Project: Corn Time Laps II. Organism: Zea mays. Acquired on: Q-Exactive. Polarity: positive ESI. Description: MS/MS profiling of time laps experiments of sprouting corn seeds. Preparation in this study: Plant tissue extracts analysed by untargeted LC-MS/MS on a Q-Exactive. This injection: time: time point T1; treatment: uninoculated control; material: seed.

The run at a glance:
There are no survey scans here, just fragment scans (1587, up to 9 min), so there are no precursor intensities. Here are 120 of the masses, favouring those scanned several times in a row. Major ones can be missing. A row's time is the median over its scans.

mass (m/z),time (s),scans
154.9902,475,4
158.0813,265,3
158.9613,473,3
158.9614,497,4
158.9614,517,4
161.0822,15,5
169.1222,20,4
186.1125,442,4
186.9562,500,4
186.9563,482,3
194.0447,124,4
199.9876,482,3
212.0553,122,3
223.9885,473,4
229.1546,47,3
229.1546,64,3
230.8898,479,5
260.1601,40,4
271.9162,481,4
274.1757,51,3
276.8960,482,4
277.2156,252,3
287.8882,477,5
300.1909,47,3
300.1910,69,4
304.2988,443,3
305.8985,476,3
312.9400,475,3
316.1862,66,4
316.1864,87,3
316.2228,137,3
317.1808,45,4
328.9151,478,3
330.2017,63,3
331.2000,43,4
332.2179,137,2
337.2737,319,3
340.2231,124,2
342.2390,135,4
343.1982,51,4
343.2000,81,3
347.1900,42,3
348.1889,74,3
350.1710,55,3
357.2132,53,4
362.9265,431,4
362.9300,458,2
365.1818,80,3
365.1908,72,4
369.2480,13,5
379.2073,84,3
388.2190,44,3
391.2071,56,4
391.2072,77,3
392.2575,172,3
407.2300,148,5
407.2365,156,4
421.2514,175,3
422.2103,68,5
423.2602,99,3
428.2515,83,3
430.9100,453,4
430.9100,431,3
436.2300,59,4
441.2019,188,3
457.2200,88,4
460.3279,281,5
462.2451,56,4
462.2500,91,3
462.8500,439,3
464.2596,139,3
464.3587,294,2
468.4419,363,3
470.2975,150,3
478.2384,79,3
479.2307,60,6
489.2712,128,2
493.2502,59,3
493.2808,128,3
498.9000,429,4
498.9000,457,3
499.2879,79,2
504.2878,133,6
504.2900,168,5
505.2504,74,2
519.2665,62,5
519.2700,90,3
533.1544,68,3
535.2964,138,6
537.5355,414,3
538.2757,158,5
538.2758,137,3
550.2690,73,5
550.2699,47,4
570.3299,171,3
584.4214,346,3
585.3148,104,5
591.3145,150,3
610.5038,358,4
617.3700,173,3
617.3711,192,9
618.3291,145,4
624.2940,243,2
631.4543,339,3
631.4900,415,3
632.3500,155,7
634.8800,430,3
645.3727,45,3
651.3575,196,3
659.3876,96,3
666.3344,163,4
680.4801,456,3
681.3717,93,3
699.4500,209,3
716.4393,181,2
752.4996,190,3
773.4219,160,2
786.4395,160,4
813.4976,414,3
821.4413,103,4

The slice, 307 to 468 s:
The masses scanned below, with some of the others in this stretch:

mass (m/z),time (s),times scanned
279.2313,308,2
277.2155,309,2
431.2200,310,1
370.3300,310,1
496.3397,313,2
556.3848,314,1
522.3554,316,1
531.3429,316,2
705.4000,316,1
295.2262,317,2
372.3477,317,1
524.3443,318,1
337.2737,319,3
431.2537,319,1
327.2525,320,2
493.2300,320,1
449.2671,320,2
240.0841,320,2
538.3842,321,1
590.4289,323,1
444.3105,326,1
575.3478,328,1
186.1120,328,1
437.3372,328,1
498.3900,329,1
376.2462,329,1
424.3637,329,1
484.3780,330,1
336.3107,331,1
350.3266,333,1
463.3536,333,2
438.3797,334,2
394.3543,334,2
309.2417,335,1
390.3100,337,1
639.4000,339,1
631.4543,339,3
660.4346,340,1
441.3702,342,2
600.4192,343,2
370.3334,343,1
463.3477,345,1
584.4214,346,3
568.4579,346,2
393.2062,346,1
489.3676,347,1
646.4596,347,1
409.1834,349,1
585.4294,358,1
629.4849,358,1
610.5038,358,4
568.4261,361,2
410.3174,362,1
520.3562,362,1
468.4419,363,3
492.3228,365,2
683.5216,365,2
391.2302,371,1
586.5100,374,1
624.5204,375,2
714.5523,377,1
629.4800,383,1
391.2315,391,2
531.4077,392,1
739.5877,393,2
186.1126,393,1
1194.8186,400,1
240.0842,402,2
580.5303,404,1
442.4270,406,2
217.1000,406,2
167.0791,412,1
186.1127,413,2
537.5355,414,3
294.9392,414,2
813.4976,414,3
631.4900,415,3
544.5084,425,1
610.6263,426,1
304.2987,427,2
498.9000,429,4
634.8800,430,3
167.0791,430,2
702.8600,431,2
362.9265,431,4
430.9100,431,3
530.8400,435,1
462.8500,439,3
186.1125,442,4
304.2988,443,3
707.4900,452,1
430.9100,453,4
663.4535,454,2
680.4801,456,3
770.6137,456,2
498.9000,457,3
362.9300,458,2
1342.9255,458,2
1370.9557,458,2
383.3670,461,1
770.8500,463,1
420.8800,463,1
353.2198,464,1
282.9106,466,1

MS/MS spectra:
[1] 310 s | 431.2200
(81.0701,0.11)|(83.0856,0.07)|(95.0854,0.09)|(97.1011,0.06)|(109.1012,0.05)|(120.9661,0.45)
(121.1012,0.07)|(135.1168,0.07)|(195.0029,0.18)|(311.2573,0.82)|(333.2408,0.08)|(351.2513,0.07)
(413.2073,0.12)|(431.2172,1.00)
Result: C19H37NaO7P+; most likely C19H37O7P as [M+Na]+. No structure assigned.
Peak assignments:
  81.0701 C6H9+
  83.0856 C6H11+
  95.0854 C7H11+
  97.1011 C7H13+
  109.1012 C8H13+
  121.1012 C9H13+
  135.1168 C10H15+
  195.0029 C3H9NaO6P+
  311.2573 C17H36NaO3+
  333.2408 C19H34NaO3+ loss of H3PO4
  351.2513 C19H36NaO4+ loss of HPO3
  413.2073 C19H35NaO6P+ loss of H2O
  431.2172 C19H37NaO7P+ precursor

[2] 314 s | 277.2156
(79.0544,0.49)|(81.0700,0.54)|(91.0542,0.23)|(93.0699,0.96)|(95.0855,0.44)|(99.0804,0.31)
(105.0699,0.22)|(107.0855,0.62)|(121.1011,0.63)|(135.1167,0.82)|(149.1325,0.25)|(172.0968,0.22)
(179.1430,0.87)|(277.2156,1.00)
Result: The ion is C18H29O2+.
Peak assignments:
  79.0544 C6H7+
  81.0700 C6H9+
  91.0542 C7H7+
  93.0699 C7H9+
  95.0855 C7H11+
  99.0804 C6H11O+
  105.0699 C8H9+
  107.0855 C8H11+
  121.1011 C9H13+
  135.1167 C10H15+
  149.1325 C11H17+
  179.1430 C12H19O+ loss of C6H10O
  277.2156 C18H29O2+ precursor

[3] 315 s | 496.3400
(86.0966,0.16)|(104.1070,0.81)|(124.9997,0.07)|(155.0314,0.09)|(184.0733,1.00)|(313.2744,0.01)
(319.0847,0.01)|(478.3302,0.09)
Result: Lipid: LPC 16:0 (C24H50NO7P, [M+H]+).
Peak assignments:
  86.0966 C5H12N+
  104.1070 C5H14NO+
  124.9997 C2H6O4P+
  184.0733 C5H15NO4P+
  478.3302 C24H49NO6P+ loss of H2O

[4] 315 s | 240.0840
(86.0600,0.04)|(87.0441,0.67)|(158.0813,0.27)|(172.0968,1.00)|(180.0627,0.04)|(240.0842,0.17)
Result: C9H15NNaO5+; most likely C9H15NO5 as [M+Na]+. No structure assigned. Class: Carboxylic acids and derivatives. This ion alone may not settle the call.
Peak assignments:
  86.0600 C4H8NO+
  87.0441 C4H7O2+
  158.0813 C7H12NO3+ loss of C2H3NaO2
  172.0968 C8H14NO3+ loss of CHNaO2
  180.0627 C7H11NNaO3+ loss of C2H4O2
  240.0842 C9H15NNaO5+ precursor

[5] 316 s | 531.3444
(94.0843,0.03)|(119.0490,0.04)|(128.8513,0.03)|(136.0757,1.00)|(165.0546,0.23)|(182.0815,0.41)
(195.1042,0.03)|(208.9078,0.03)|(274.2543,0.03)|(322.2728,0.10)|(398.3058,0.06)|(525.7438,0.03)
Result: C30H47N2O6+; most likely C30H46N2O6 as [M+H]+. No structure assigned. Class: Carboxylic acids and derivatives.
Candidates for C30H46N2O6 [M+H]+, with the chance of each:
  CCCCCC=CCC=CCCCCCCCC(=O)NC(CO)C(=O)NC(Cc1ccc(O)cc1)C(=O)O (in silico), p=0.13
  CCCCCC=CCC=CCCCCCCCC(=O)NC(Cc1ccc(O)cc1)C(=O)NC(CO)C(=O)O (in silico), p=0.10
  none of these, p=0.77
Peak assignments:
  119.0490 C8H7O+
  136.0757 C8H10NO+
  165.0546 C9H9O3+
  182.0815 C9H12NO3+
  322.2728 C20H36NO2+
  398.3058 C26H40NO2+

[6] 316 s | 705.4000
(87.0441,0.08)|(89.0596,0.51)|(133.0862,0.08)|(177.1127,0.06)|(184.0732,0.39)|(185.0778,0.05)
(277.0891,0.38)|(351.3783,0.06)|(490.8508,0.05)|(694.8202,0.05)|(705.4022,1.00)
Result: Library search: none. Tentative formulas, best first: C33H62NaO14+, score 0.18. By mass alone: 133.0862 C6H13O3+, 89.0596 C4H9O2+, 87.0441 C4H7O2+.

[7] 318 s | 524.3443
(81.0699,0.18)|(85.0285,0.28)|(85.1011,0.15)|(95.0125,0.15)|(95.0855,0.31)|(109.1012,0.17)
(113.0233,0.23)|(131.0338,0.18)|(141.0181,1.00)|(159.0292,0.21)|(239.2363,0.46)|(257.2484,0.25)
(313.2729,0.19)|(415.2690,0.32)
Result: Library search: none. No confident formula. By mass alone: 113.0233 C5H5O3+, 109.1012 C8H13+, 95.0855 C7H11+, 95.0125 C5H3O2+, 85.1011 C6H13+, 85.0285 C4H5O2+, 81.0699 C6H9+.

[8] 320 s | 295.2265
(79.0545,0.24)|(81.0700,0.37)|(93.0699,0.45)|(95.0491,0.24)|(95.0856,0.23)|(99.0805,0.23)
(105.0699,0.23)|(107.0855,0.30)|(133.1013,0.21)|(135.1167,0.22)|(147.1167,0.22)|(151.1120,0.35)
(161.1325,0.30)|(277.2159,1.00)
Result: The ion is C18H31O3+.
Peak assignments:
  79.0545 C6H7+
  81.0700 C6H9+
  93.0699 C7H9+
  95.0491 C6H7O+
  95.0856 C7H11+
  99.0805 C6H11O+
  105.0699 C8H9+
  107.0855 C8H11+
  133.1013 C10H13+
  135.1167 C10H15+
  147.1167 C11H15+
  151.1120 C10H15O+
  161.1325 C12H17+
  277.2159 C18H29O2+ loss of H2O

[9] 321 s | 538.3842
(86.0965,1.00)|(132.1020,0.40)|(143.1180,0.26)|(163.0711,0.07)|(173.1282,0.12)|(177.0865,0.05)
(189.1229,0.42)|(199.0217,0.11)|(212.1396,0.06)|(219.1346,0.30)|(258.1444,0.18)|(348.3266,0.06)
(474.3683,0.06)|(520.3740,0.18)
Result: C29H52N3O6+; most likely C29H51N3O6 as [M+H]+. No structure assigned.
Peak assignments:
  86.0965 C5H12N+
  132.1020 C6H14NO2+
  143.1180 C7H15N2O+
  163.0711 C5H11N2O4+
  173.1282 C8H17N2O2+
  177.0865 C6H13N2O4+
  189.1229 C8H17N2O3+
  199.0217 C6H5N3O5+•
  212.1396 C10H18N3O2+
  219.1346 C9H19N2O4+
  258.1444 C11H20N3O4+
  348.3266 C23H42NO+
  474.3683 C28H48N3O3+ loss of CH2O2 + H2O
  520.3740 C29H50N3O5+ loss of H2O

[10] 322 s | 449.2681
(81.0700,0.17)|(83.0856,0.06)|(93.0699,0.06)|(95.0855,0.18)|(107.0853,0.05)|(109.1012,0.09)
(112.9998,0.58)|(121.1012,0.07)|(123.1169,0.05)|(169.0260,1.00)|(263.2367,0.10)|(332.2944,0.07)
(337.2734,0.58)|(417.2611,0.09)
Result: C22H42O7P+; most likely C22H41O7P as [M+H]+. No structure assigned.
Candidates for C22H41O7P [M+H]+, with the chance of each:
  CCCCCC=CCC=CCCCCCCCC(=O)OCC(O)COP(=O)(O)OC, p=0.44
  CCCCCC=CCC=CCCCCCCCC(=O)OC(CO)COP(=O)(O)OC (in silico), p=0.05
  none of these, p=0.51
Peak assignments:
  81.0700 C6H9+
  83.0856 C6H11+
  93.0699 C7H9+
  95.0855 C7H11+
  107.0853 C8H11+
  109.1012 C8H13+
  112.9998 CH6O4P+
  121.1012 C9H13+
  123.1169 C9H15+
  169.0260 C4H10O5P+
  263.2367 C18H31O+
  337.2734 C21H37O3+

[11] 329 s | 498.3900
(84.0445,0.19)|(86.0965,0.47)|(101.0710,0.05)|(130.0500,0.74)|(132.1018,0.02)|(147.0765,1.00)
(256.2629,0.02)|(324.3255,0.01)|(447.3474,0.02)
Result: The ion is C27H52N3O5+. Class: Carboxylic acids and derivatives.
Peak assignments:
  84.0445 C4H6NO+
  86.0965 C5H12N+
  101.0710 C4H9N2O+
  130.0500 C5H8NO3+
  147.0765 C5H11N2O3+

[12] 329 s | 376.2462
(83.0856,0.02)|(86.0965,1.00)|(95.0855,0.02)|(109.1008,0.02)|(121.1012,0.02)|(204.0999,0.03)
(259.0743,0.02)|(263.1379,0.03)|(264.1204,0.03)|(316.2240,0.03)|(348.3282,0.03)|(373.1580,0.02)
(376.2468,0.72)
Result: C20H35NNaO4+; most likely C20H35NO4 as [M+Na]+. No structure assigned. This ion alone may not settle the call.
Peak assignments:
  86.0965 C5H12N+
  376.2468 C20H35NNaO4+ precursor

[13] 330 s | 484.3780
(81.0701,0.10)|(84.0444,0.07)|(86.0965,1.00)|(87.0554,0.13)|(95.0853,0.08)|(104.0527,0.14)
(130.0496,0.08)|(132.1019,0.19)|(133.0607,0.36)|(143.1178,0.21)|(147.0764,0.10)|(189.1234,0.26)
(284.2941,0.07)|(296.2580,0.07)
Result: C26H50N3O5+; most likely C26H49N3O5 as [M+H]+. No structure assigned.
Peak assignments:
  81.0701 C6H9+
  84.0444 C4H6NO+
  86.0965 C5H12N+
  87.0554 C3H7N2O+
  95.0853 C7H11+
  130.0496 C5H8NO3+
  132.1019 C6H14NO2+
  133.0607 C4H9N2O3+
  143.1178 C7H15N2O+
  147.0764 C5H11N2O3+
  189.1234 C8H17N2O3+
  284.2941 C18H38NO+
  296.2580 C18H34NO2+

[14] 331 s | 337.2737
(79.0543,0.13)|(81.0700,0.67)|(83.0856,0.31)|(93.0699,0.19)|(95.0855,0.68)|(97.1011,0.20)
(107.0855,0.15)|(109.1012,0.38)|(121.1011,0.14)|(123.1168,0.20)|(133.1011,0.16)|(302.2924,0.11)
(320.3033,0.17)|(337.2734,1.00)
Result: The ion is C21H37O3+.
Peak assignments:
  79.0543 C6H7+
  81.0700 C6H9+
  83.0856 C6H11+
  93.0699 C7H9+
  95.0855 C7H11+
  97.1011 C7H13+
  107.0855 C8H11+
  109.1012 C8H13+
  121.1011 C9H13+
  123.1168 C9H15+
  133.1011 C10H13+
  337.2734 C21H37O3+ precursor

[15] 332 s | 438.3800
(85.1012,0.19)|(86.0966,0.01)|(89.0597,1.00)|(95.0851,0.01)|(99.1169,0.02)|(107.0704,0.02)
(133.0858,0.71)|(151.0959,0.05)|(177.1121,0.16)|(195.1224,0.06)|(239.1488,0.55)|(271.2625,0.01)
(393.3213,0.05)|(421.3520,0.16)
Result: C23H52NO6+; most likely C23H48O6 as [M+NH4]+. No structure assigned. Class: Organooxygen compounds.
Peak assignments:
  85.1012 C6H13+
  151.0959 C6H15O4+
  195.1224 C8H19O5+
  239.1488 C10H23O6+
  393.3213 C21H45O6+ loss of C2H7N
  421.3520 C23H49O6+ loss of NH3

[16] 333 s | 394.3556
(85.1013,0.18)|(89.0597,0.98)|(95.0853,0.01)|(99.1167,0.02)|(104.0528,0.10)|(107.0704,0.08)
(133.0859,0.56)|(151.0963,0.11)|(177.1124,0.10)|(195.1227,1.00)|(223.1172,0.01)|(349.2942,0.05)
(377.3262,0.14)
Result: C21H48NO5+; most likely C21H44O5 as [M+NH4]+. No structure assigned. Class: Organooxygen compounds.
Candidates for C21H44O5 [M+NH4]+, with the chance of each:
  2-[2-[2-(2-tridecoxyethoxy)ethoxy]ethoxy]ethanol, CCCCCCCCCCCCCOCCOCCOCCOCCO, p=0.13
  2-[2-[2-(2-tridecan-7-yloxyethoxy)ethoxy]ethoxy]ethanol, CCCCCCC(CCCCCC)OCCOCCOCCOCCO, p=0.06
  CCCCCCCCCCCC(C)OCCOCCOCCOCCO (in silico), p=0.04
  none of these, p=0.77
Peak assignments:
  85.1013 C6H13+
  107.0704 C4H11O3+
  151.0963 C6H15O4+
  195.1227 C8H19O5+
  349.2942 C19H41O5+ loss of C2H7N
  377.3262 C21H45O5+ loss of NH3

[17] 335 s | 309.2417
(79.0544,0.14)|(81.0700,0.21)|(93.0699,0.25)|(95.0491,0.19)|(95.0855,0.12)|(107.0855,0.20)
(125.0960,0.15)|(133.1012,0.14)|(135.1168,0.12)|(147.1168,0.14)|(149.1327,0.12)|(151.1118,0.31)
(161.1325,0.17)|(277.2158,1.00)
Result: The ion is C19H33O3+. Class: Fatty Acyls.
Peak assignments:
  79.0544 C6H7+
  81.0700 C6H9+
  93.0699 C7H9+
  95.0491 C6H7O+
  95.0855 C7H11+
  107.0855 C8H11+
  125.0960 C8H13O+
  133.1012 C10H13+
  135.1168 C10H15+
  147.1168 C11H15+
  149.1327 C11H17+
  151.1118 C10H15O+
  161.1325 C12H17+
  277.2158 C18H29O2+ loss of CH4O

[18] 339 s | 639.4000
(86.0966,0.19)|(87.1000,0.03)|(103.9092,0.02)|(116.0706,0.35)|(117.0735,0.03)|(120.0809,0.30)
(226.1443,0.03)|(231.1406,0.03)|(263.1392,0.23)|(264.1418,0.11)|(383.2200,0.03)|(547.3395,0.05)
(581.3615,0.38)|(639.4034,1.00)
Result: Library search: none. No confident formula. By mass alone: 120.0809 C8H10N+, 116.0706 C5H10NO2+, 86.0966 C5H12N+.

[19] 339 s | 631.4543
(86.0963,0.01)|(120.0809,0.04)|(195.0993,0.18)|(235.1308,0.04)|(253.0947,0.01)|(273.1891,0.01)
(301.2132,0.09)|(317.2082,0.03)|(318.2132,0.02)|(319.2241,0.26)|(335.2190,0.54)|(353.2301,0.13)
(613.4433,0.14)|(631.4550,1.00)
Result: C36H64NaO7+; most likely C36H64O7 as [M+Na]+. No structure assigned. Class: Fatty Acyls.
Peak assignments:
  195.0993 C9H16NaO3+
  235.1308 C12H20NaO3+
  301.2132 C18H30NaO2+
  317.2082 C18H30NaO3+
  319.2241 C18H32NaO3+
  335.2190 C18H32NaO4+
  613.4433 C36H62NaO6+ loss of H2O
  631.4550 C36H64NaO7+ precursor

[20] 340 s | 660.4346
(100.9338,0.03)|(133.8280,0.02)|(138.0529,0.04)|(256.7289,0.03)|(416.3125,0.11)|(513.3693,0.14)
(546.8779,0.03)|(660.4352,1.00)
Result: Tentative composition C38H59N3NaO5+.
Peak assignments:
  138.0529 C5H9NNaO2+
  660.4352 C38H59N3NaO5+ precursor

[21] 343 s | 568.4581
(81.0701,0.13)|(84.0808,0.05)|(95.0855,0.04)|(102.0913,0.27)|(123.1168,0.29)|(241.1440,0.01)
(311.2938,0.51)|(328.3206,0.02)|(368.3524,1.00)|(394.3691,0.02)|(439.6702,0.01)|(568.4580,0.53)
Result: C33H62NO6+; most likely C33H61NO6 as [M+H]+. No structure assigned. Class: Fatty Acyls.
Candidates for C33H61NO6 [M+H]+, with the chance of each:
  CCCCCCCCCCCCCCCCCC(=O)OCCN1C(C)(C)CC(OC(=O)CCC(=O)O)CC1(C)C (in silico), p=0.22
  none of these, p=0.78
Peak assignments:
  81.0701 C6H9+
  84.0808 C5H10N+
  102.0913 C5H12NO+
  123.1168 C9H15+
  311.2938 C20H39O2+
  368.3524 C23H46NO2+
  568.4580 C33H62NO6+ precursor

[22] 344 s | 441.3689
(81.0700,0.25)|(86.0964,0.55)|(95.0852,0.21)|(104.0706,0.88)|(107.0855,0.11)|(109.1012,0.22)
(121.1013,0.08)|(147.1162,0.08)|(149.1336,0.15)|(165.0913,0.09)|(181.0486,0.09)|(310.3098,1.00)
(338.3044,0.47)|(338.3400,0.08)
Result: C25H49N2O4+; most likely C25H48N2O4 as [M+H]+. No structure assigned. Class: Carboxylic acids and derivatives.
Peak assignments:
  81.0700 C6H9+
  86.0964 C5H12N+
  95.0852 C7H11+
  104.0706 C4H10NO2+
  107.0855 C8H11+
  109.1012 C8H13+
  121.1013 C9H13+
  147.1162 C11H15+
  165.0913 C10H13O2+
  181.0486 C9H9O4+
  310.3098 C20H40NO+
  338.3044 C21H40NO2+
  338.3400 C22H44NO+

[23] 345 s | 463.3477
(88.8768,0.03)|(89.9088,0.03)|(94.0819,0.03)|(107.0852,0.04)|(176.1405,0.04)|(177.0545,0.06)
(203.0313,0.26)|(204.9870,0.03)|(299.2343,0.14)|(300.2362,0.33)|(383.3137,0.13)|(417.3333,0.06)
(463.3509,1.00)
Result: C25H48N2NaO4+; most likely C25H48N2O4 as [M+Na]+. No structure assigned. This scan alone may not settle the call.
Candidates for C25H48N2O4 [M+Na]+, with the chance of each:
  CCCCCCCCCCCCCCCC(=O)NC(C(=O)NC(C)C(=O)O)C(C)CC (in silico), p=0.05
  CCCCCCCCCCCCCCCC(=O)NC(CC(C)C)C(=O)NC(C)C(=O)O (in silico), p=0.05
  none of these, p=0.90
Peak assignments:
  107.0852 C8H11+
  176.1405 C10H19NNa+
  177.0545 C10H9O3+
  463.3509 C25H48N2NaO4+ precursor

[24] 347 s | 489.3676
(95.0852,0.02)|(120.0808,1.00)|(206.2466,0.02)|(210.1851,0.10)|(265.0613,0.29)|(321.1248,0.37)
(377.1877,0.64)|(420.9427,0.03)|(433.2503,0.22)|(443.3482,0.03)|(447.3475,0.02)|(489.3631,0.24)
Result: C29H49N2O4+; most likely C29H48N2O4 as [M+H]+. No structure assigned.

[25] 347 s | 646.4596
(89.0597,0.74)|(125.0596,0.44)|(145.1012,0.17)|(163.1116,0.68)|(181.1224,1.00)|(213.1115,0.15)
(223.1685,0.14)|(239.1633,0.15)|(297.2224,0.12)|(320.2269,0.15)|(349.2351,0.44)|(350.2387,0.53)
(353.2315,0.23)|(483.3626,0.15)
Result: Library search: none. No confident formula. By mass alone: 145.1012 C11H13+, 89.0597 C4H9O2+.

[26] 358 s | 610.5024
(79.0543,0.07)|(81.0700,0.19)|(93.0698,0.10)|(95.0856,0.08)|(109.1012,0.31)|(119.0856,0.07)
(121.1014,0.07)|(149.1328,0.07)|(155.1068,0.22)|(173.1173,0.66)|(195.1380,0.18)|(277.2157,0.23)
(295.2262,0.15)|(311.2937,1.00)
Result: C36H68NO6+; most likely C36H64O6 as [M+NH4]+. No structure assigned.
Peak assignments:
  79.0543 C6H7+
  81.0700 C6H9+
  93.0698 C7H9+
  95.0856 C7H11+
  109.1012 C8H13+
  119.0856 C9H11+
  121.1014 C9H13+
  149.1328 C11H17+
  155.1068 C9H15O2+
  173.1173 C9H17O3+
  195.1380 C12H19O2+
  277.2157 C18H29O2+
  295.2262 C18H31O3+
  311.2937 C20H39O2+

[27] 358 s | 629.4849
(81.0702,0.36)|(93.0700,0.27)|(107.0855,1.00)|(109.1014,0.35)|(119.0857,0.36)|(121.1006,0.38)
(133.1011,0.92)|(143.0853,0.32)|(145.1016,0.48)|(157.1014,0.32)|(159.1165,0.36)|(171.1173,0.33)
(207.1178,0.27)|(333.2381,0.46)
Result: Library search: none. Tentative formulas, best first: C33H65N4O7+, score 0.08. By mass alone: 171.1173 C13H15+, 159.1165 C12H15+, 157.1014 C12H13+, 145.1016 C11H13+, 143.0853 C11H11+, 133.1011 C10H13+, 121.1006 C9H13+, 119.0857 C9H11+, 109.1014 C8H13+, 107.0855 C8H11+, 93.0700 C7H9+, 81.0702 C6H9+.

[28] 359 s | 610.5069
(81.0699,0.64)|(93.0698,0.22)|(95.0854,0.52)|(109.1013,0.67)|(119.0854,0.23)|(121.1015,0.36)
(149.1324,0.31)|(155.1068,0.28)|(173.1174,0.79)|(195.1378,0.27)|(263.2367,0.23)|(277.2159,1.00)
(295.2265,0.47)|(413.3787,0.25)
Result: C36H68NO6+; most likely C36H64O6 as [M+NH4]+. No structure assigned. Class: Fatty Acyls.
Peak assignments:
  81.0699 C6H9+
  93.0698 C7H9+
  95.0854 C7H11+
  109.1013 C8H13+
  119.0854 C9H11+
  121.1015 C9H13+
  149.1324 C11H17+
  155.1068 C9H15O2+
  173.1174 C9H17O3+
  195.1378 C12H19O2+
  263.2367 C18H31O+
  277.2159 C18H29O2+
  295.2265 C18H31O3+

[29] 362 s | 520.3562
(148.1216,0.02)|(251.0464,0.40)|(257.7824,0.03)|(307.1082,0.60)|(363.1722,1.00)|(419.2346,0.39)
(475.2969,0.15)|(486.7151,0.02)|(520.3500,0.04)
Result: Tentatively bis(2,4-ditert-butylphenyl) ethyl phosphate, CCOP(=O)(Oc1ccc(C(C)(C)C)cc1C(C)(C)C)Oc1ccc(C(C)(C)C)cc1C(C)(C)C (C30H47O4P, [M+NH4]+).
Candidates for C30H47O4P [M+NH4]+, with the chance of each:
  bis(2,4-ditert-butylphenyl) ethyl phosphate, CCOP(=O)(Oc1ccc(C(C)(C)C)cc1C(C)(C)C)Oc1ccc(C(C)(C)C)cc1C(C)(C)C, p=0.65
  none of these, p=0.35
Peak assignments:
  251.0464 C12H12O4P+
  307.1082 C16H20O4P+
  363.1722 C20H28O4P+
  419.2346 C24H36O4P+
  475.2969 C28H44O4P+ loss of C2H7N
  520.3500 C30H51NO4P+ precursor

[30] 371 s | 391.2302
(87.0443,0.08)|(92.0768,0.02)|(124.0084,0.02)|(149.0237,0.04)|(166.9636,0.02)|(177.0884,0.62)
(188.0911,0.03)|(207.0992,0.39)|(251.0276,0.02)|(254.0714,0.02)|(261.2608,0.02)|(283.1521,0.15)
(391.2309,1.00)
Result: Tentatively Hexa(methoxymethyl)melamine, COCN(COC)c1nc(N(COC)COC)nc(N(COC)COC)n1 (C15H30N6O6, [M+H]+). Class: Organonitrogen compounds.
Candidates for C15H30N6O6 [M+H]+, with the chance of each:
  Hexa(methoxymethyl)melamine, COCN(COC)c1nc(N(COC)COC)nc(N(COC)COC)n1, p=0.51
  none of these, p=0.49
Peak assignments:
  87.0443 C4H7O2+
  149.0237 C8H5O3+
  177.0884 C7H9N6+
  188.0911 C8H14NO4+
  207.0992 C8H11N6O+
  283.1521 C13H21N3O4+•
  391.2309 C15H31N6O6+ precursor

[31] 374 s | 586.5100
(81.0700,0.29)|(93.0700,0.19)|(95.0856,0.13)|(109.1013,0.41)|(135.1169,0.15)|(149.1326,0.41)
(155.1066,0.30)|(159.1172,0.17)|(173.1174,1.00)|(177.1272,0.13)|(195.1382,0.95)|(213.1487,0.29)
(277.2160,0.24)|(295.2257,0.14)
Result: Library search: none. No confident formula. By mass alone: 159.1172 C12H15+, 149.1326 C11H17+, 135.1169 C10H15+, 109.1013 C8H13+, 95.0856 C7H11+, 93.0700 C7H9+, 81.0700 C6H9+.

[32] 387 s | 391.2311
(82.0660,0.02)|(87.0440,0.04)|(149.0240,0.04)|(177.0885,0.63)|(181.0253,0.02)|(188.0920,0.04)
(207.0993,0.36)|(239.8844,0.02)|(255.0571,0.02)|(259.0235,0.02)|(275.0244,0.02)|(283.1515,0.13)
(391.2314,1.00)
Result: [M+H]+ of C15H30N6O6: Hexa(methoxymethyl)melamine, COCN(COC)c1nc(N(COC)COC)nc(N(COC)COC)n1. Class: Organonitrogen compounds.
Candidates for C15H30N6O6 [M+H]+, with the chance of each:
  Hexa(methoxymethyl)melamine, COCN(COC)c1nc(N(COC)COC)nc(N(COC)COC)n1, p=0.92
  none of these, p=0.08
Peak assignments:
  87.0440 C4H7O2+
  149.0240 C8H5O3+
  177.0885 C7H9N6+
  207.0993 C8H11N6O+
  283.1515 C13H21N3O4+•
  391.2314 C15H31N6O6+ precursor

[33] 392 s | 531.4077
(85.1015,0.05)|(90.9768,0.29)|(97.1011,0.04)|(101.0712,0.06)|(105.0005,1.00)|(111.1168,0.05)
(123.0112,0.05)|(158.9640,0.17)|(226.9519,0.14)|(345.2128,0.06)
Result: C30H59O5S+; most likely C30H58O5S as [M+H]+. No structure assigned. Class: Carboxylic acids and derivatives.
Candidates for C30H58O5S [M+H]+, with the chance of each:
  Didodecyl 3,3'-sulphinylbispropionate, CCCCCCCCCCCCOC(=O)CC[S+]([O-])CCC(=O)OCCCCCCCCCCCC, p=0.20
  CCCCCCCCCCCCOC(=O)CCSCC(O)C(=O)OCCCCCCCCCCCC, p=0.07
  CCCCCCCCCCCCOC(=O)CCSCCC(=O)OCCCCCCCCCCCCO (in silico), p=0.06
  CCCCCCCCCCCCOC(=O)CCSCCC(=O)OCCCCCCC(O)CCCCC, p=0.05
  none of these, p=0.62
Peak assignments:
  85.1015 C6H13+
  105.0005 C3H5O2S+
  111.1168 C8H15+
  123.0112 C3H7O3S+

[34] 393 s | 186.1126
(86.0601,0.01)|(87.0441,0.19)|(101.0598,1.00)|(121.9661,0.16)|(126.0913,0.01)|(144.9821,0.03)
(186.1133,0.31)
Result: The ion is C9H16NO3+.
Peak assignments:
  87.0441 C4H7O2+ loss of C5H9NO
  101.0598 C5H9O2+ loss of C4H7NO
  186.1133 C9H16NO3+ precursor

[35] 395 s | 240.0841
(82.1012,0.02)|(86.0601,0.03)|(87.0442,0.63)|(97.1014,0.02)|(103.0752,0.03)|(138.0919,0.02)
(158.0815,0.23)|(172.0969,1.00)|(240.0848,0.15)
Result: C9H15NNaO5+; most likely C9H15NO5 as [M+Na]+. No structure assigned. Class: Carboxylic acids and derivatives. This ion alone may not settle the call.
Peak assignments:
  87.0442 C4H7O2+
  158.0815 C7H12NO3+ loss of C2H3NaO2
  172.0969 C8H14NO3+ loss of CHNaO2
  240.0848 C9H15NNaO5+ precursor

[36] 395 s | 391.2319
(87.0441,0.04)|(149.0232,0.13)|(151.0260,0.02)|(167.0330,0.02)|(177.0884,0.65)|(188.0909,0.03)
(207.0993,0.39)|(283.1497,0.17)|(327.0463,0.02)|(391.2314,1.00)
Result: [M+H]+ of C15H30N6O6: Hexa(methoxymethyl)melamine, COCN(COC)c1nc(N(COC)COC)nc(N(COC)COC)n1.
Candidates for C15H30N6O6 [M+H]+, with the chance of each:
  Hexa(methoxymethyl)melamine, COCN(COC)c1nc(N(COC)COC)nc(N(COC)COC)n1, p=0.92
  none of these, p=0.08
Peak assignments:
  87.0441 C4H7O2+
  149.0232 C8H5O3+
  177.0884 C7H9N6+
  207.0993 C8H11N6O+
  391.2314 C15H31N6O6+ precursor

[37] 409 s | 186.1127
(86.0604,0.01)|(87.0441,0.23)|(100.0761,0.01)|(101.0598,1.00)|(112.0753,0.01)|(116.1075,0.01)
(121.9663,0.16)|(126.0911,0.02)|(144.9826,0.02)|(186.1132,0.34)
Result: The ion is C9H16NO3+.
Peak assignments:
  87.0441 C4H7O2+ loss of C5H9NO
  101.0598 C5H9O2+ loss of C4H7NO
  186.1132 C9H16NO3+ precursor

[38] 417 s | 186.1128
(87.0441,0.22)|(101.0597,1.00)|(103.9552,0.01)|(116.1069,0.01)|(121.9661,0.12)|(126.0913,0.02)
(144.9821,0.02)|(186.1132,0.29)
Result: The ion is C9H16NO3+.
Peak assignments:
  87.0441 C4H7O2+ loss of C5H9NO
  101.0597 C5H9O2+ loss of C4H7NO
  186.1132 C9H16NO3+ precursor

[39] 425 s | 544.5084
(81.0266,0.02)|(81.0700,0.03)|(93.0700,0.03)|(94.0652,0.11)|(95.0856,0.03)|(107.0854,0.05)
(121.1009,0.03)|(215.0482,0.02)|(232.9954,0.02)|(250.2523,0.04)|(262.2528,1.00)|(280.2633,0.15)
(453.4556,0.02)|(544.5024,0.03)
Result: Tentatively the lipid Cer 36:3;O2 (C36H67NO3, [M+H-H2O]+).
Peak assignments:
  94.0652 C6H8N+
  107.0854 C8H11+
  250.2523 C17H32N+
  262.2528 C18H32N+
  280.2633 C18H34NO+
  544.5024 C36H66NO2+ precursor

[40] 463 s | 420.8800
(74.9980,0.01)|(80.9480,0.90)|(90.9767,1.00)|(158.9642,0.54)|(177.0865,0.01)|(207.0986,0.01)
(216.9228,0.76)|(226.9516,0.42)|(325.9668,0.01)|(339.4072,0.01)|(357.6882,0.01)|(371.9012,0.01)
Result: Reads as inorganic or metal-containing ion.

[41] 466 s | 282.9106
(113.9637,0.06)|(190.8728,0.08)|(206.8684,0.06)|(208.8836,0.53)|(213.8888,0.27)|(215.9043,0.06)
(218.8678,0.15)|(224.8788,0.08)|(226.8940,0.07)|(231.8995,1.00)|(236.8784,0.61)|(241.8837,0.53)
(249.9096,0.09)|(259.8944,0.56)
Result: Reads as inorganic or metal-containing ion.

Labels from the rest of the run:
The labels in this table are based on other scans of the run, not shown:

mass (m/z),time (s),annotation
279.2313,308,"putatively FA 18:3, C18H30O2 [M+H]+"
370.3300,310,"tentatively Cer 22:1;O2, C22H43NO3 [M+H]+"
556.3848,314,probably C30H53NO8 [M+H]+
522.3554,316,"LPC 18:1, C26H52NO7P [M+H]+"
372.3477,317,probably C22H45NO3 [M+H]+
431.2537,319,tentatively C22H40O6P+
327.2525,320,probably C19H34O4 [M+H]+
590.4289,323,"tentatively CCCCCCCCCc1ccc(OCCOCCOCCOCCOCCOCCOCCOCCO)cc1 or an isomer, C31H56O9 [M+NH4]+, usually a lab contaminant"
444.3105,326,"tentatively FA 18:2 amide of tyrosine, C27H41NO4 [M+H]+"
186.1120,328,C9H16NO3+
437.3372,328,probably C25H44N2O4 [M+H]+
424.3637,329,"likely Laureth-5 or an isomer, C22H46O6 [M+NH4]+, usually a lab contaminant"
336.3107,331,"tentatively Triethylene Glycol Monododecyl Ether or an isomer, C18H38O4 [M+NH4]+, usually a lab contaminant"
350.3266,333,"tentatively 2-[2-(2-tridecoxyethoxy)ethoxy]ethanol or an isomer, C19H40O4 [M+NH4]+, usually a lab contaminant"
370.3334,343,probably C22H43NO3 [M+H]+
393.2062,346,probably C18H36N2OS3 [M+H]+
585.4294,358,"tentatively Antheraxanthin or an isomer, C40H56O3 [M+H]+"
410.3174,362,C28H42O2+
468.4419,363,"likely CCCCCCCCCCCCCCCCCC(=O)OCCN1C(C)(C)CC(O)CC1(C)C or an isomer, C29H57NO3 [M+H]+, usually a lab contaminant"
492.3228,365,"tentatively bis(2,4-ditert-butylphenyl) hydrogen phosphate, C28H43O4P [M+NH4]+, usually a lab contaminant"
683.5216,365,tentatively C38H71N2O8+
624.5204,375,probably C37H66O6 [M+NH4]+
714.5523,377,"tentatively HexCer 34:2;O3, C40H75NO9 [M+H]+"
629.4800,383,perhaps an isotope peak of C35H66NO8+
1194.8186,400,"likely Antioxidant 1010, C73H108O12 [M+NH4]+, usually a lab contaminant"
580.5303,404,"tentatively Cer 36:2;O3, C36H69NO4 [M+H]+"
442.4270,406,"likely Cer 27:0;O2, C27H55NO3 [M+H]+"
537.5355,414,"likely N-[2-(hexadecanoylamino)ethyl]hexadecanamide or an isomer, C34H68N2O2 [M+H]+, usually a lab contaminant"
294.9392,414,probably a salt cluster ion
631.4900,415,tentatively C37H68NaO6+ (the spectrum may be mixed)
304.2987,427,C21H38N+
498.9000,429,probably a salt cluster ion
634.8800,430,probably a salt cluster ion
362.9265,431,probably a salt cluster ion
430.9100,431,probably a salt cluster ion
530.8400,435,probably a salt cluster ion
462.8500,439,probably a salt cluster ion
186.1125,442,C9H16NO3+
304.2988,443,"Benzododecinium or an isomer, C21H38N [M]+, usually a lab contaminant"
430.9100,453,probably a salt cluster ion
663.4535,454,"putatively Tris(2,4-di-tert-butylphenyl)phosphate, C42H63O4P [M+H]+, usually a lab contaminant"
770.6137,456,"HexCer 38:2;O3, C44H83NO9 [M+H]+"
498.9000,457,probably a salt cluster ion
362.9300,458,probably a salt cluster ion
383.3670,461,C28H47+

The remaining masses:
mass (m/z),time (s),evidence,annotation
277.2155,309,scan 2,C18H29O2+
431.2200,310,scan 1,probably C19H37O7P [M+Na]+
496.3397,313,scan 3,"LPC 16:0, C24H50NO7P [M+H]+"
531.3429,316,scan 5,probably C30H46N2O6 [M+H]+
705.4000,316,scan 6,unlabelled
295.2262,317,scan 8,C18H31O3+
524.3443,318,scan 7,unlabelled
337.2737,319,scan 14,C21H37O3+
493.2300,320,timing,probably [M+2Na-H]+ of the molecule that gives 449.2671 (C22H41O7P)
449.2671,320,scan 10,probably C22H41O7P [M+H]+
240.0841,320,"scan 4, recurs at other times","probably C9H15NO5 [M+Na]+ (perhaps background, or a peak's tail)"
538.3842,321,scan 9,probably C29H51N3O6 [M+H]+
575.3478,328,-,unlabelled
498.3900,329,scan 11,C27H52N3O5+
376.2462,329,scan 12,probably C20H35NO4 [M+Na]+
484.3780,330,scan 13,probably C26H49N3O5 [M+H]+
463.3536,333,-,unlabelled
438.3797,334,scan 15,probably C23H48O6 [M+NH4]+
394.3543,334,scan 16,probably C21H44O5 [M+NH4]+
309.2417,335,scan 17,C19H33O3+
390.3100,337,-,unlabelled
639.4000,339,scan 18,unlabelled
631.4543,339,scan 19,probably C36H64O7 [M+Na]+
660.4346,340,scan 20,tentatively C38H59N3NaO5+
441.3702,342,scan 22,probably C25H48N2O4 [M+H]+
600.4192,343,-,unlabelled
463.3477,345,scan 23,probably C25H48N2O4 [M+Na]+
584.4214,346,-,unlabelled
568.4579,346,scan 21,probably C33H61NO6 [M+H]+
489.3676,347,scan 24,probably C29H48N2O4 [M+H]+
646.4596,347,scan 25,unlabelled
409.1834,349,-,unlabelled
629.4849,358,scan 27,unlabelled
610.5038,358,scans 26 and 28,probably C36H64O6 [M+NH4]+
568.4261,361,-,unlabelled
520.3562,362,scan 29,"tentatively bis(2,4-ditert-butylphenyl) ethyl phosphate, C30H47O4P [M+NH4]+, usually a lab contaminant"
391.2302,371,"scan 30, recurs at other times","tentatively Hexa(methoxymethyl)melamine, C15H30N6O6 [M+H]+, usually a lab contaminant (perhaps background, or a peak's tail)"
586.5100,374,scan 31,unlabelled
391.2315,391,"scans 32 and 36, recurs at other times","Hexa(methoxymethyl)melamine, C15H30N6O6 [M+H]+, usually a lab contaminant (perhaps background, or a peak's tail)"
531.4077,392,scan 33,probably C30H58O5S [M+H]+
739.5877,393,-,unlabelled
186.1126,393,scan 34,C9H16NO3+
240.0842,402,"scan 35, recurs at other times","probably C9H15NO5 [M+Na]+ (perhaps background, or a peak's tail)"
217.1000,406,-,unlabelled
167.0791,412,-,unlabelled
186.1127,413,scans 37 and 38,C9H16NO3+
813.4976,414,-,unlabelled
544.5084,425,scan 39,"tentatively Cer 36:3;O2, C36H67NO3 [M+H-H2O]+"
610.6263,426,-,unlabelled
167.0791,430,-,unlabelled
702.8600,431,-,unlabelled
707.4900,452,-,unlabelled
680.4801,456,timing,"probably [M+NH4]+ of the molecule that gives 663.4535 (putatively Tris(2,4-di-tert-butylphenyl)phosphate), usually a lab contaminant"
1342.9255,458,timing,"probably [2M+NH4]+ of the molecule that gives 663.4535 (putatively Tris(2,4-di-tert-butylphenyl)phosphate), usually a lab contaminant"
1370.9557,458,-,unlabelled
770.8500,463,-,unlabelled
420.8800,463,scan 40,probably an inorganic or metal-containing ion
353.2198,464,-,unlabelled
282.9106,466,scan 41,probably an inorganic or metal-containing ion

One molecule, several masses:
- At 320 s, 2 masses probably come from one molecule, C22H41O7P: 449.2671 [M+H]+ and 493.2300 [M+2Na-H]+.
- At 454 s, 3 masses probably come from one molecule, putatively Tris(2,4-di-tert-butylphenyl)phosphate (C42H63O4P), usually a lab contaminant: 663.4535 [M+H]+, 680.4801 [M+NH4]+ and 1342.9255 [2M+NH4]+.